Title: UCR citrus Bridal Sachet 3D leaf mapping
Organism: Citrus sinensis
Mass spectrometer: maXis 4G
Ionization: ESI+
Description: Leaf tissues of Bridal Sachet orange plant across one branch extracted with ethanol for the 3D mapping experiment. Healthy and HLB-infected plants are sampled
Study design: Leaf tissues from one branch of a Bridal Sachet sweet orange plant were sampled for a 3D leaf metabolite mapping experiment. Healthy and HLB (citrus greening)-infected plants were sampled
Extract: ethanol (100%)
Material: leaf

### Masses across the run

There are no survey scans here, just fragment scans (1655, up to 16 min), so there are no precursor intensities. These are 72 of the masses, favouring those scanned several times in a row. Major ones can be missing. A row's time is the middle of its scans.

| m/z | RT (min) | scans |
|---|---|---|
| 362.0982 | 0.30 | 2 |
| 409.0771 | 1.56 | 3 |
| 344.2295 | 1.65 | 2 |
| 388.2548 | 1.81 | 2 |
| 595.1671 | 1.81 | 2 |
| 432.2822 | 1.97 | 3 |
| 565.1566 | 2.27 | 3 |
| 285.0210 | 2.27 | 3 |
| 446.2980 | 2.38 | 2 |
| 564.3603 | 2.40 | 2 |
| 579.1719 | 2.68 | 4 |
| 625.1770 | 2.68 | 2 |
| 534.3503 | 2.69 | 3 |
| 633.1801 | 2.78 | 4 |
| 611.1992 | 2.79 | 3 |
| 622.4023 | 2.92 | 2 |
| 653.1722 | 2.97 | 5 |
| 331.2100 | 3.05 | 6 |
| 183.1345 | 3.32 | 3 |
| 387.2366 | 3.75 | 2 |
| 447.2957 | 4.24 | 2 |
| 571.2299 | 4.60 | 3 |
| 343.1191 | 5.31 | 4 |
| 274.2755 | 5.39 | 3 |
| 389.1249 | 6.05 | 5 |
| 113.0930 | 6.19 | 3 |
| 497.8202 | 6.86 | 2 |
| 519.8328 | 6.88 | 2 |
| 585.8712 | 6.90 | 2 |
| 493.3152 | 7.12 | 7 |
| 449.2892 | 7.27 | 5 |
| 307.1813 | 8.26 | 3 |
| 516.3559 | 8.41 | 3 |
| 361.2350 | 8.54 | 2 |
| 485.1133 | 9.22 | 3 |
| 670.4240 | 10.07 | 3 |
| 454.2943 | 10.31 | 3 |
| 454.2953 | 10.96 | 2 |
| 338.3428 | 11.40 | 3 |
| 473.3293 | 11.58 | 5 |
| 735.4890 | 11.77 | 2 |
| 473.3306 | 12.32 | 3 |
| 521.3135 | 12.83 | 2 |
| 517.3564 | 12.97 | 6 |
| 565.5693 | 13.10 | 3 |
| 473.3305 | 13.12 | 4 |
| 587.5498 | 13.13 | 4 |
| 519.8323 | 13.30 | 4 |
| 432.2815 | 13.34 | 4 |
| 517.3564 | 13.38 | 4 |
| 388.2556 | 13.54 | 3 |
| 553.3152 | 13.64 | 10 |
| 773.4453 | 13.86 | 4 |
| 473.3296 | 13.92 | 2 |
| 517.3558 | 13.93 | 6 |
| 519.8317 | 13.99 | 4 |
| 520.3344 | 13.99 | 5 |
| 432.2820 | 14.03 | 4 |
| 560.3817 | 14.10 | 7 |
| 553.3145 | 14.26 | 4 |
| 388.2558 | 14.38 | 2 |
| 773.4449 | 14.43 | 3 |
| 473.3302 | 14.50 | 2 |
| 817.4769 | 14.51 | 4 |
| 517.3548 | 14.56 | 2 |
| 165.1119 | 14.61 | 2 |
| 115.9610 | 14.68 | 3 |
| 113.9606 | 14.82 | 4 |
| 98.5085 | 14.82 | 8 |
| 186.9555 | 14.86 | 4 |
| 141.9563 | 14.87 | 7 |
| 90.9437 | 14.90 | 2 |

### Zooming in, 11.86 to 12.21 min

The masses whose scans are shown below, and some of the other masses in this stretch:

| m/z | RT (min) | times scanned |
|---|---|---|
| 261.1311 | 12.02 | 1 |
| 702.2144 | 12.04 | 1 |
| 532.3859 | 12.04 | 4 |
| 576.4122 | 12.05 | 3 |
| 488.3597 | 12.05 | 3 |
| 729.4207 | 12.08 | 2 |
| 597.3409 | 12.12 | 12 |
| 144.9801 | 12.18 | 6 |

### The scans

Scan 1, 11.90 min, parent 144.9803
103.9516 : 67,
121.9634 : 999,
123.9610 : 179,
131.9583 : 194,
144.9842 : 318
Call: Best ion formula, uncertain: C2H7ClO3P+. This scan alone may not settle the call. Much of the strong signal is not assigned to this ion.

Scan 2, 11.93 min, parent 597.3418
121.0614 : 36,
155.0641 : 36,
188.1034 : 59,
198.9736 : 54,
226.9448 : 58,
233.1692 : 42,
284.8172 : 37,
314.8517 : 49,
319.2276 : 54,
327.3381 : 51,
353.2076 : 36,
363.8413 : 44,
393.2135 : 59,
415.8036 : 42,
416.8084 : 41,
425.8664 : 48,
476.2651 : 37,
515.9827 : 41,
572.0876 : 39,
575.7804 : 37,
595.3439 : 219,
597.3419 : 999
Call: The ion is C30H54KO9+. Another ion of the same compound would help confirm this.

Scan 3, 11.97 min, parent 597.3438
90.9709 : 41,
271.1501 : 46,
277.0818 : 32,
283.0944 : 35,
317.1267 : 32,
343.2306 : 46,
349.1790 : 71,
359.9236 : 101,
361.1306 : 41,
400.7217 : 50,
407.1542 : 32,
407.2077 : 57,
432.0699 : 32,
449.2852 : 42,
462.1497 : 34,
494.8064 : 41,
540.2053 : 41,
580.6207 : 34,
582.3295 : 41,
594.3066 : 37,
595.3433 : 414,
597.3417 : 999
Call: The ion is C30H54KO9+. Another ion of the same compound would help confirm this.

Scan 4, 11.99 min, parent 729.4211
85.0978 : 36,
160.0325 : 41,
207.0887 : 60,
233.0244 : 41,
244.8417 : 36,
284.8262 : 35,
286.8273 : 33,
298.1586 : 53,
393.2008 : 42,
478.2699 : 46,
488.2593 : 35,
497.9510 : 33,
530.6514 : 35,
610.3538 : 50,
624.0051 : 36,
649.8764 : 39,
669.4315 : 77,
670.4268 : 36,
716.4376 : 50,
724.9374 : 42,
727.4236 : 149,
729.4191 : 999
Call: The ion is C36H66KO12+. Another ion of the same compound would help confirm this.

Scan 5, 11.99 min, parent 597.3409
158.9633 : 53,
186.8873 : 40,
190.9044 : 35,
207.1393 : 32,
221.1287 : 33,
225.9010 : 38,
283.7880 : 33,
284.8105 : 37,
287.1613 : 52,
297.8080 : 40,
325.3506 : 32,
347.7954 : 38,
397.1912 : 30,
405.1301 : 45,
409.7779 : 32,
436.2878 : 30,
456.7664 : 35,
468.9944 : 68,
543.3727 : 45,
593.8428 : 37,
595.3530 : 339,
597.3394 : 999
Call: The ion is C30H54KO9+. Another ion of the same compound would help confirm this.

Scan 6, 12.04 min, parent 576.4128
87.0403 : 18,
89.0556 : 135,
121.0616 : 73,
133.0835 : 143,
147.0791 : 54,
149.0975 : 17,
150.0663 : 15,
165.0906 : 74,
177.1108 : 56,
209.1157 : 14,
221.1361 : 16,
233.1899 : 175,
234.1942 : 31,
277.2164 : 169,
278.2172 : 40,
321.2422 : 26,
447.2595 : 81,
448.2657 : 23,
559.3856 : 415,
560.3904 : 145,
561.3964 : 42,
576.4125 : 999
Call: [M+NH4]+ of C30H54O9, probably Anapoe-X-114, CC(C)(C)CC(C)(C)c1ccc(OCCOCCOCCOCCOCCOCCOCCOCCO)cc1. Class: Benzene and substituted derivatives.
Peaks:
  147.0791 = C10H11O+
  165.0906 = C10H13O2+
  277.2164 = C18H29O2+ (piece *CCOCCOc1ccc(C(C)(C)CC(C)(C)C)cc1)
  447.2595 = C22H39O9+ (piece *c1ccc(OCCOCCOCCOCCOCCOCCOCCOCCO)cc1)
  559.3856 = C30H55O9+ loss of NH3
  576.4125 = C30H58NO9+ precursor
Structure candidates for C30H54O9 [M+NH4]+, most likely first:
  Anapoe-X-114, CC(C)(C)CC(C)(C)c1ccc(OCCOCCOCCOCCOCCOCCOCCOCCO)cc1: 74%
  CCCCCCCCc1ccc(OCCOCCOCCOCCOCCOCCOCCOCCO)cc1: 4%
  something else: 22%

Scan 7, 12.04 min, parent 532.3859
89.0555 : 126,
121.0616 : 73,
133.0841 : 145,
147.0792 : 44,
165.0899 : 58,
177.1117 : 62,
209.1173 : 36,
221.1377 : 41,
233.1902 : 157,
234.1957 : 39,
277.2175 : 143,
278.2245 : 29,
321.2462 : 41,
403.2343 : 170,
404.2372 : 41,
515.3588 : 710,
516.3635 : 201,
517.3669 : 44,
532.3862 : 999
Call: [M+NH4]+ of C28H50O8, probably CC(C)(C)CC(C)(C)c1ccc(OCCOCCOCCOCCOCCOCCOCCO)cc1. Class: Benzene and substituted derivatives.
Peaks:
  147.0792 = C10H11O+
  165.0899 = C10H13O2+
  209.1173 = C12H17O3+
  277.2175 = C18H29O2+ (piece *CCOCCOc1ccc(C(C)(C)CC(C)(C)C)cc1)
  403.2343 = C20H35O8+ (piece *c1ccc(OCCOCCOCCOCCOCCOCCOCCO)cc1)
  515.3588 = C28H51O8+ loss of NH3
  532.3862 = C28H54NO8+ precursor
Structure candidates for C28H50O8 [M+NH4]+, most likely first:
  CC(C)(C)CC(C)(C)c1ccc(OCCOCCOCCOCCOCCOCCOCCO)cc1: 76%
  CCCCCC(C)(C)c1ccc(OCCOCCOCCOCCOCCOCCOCCO)cc1: 4%
  something else: 20%

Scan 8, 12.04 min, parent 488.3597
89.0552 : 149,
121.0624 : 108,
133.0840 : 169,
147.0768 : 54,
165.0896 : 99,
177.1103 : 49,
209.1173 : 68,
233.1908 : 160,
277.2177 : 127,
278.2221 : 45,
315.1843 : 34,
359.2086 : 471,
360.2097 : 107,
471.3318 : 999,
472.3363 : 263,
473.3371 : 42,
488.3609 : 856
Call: [M+NH4]+ of C26H46O7, probably CC(C)(C)CC(C)(C)c1ccc(OCCOCCOCCOCCOCCOCCO)cc1. Class: Benzene and substituted derivatives.
Peaks:
  165.0896 = C10H13O2+
  209.1173 = C12H17O3+
  471.3318 = C26H47O7+ loss of NH3
  488.3609 = C26H50NO7+ precursor
Structure candidates for C26H46O7 [M+NH4]+, most likely first:
  CC(C)(C)CC(C)(C)c1ccc(OCCOCCOCCOCCOCCOCCO)cc1: 75%
  something else: 25%

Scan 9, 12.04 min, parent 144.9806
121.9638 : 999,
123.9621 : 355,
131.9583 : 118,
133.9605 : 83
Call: Reads as inorganic or metal-containing ion. This scan alone may not settle the call.

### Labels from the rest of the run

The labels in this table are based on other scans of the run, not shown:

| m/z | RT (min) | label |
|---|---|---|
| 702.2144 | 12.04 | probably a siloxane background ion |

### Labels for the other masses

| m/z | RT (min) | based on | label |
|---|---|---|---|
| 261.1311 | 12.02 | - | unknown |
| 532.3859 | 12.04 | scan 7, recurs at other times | likely CC(C)(C)CC(C)(C)c1ccc(OCCOCCOCCOCCOCCOCCOCCO)cc1, C28H50O8 [M+NH4]+, usually a lab contaminant (perhaps background, or a peak's tail) |
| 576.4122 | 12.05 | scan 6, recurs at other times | likely Anapoe-X-114, C30H54O9 [M+NH4]+, usually a lab contaminant (perhaps background, or a peak's tail) |
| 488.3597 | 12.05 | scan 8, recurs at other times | likely CC(C)(C)CC(C)(C)c1ccc(OCCOCCOCCOCCOCCOCCO)cc1, C26H46O7 [M+NH4]+, usually a lab contaminant (perhaps background, or a peak's tail) |
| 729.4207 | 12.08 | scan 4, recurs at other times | probably C36H66KO12+ (perhaps background, or a peak's tail) |
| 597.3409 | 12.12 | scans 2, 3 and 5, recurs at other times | probably C30H54KO9+ (perhaps background, or a peak's tail) |
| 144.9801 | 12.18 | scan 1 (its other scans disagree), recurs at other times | tentatively C2H7ClO3P+ (the spectrum may be mixed) (perhaps background, or a peak's tail) |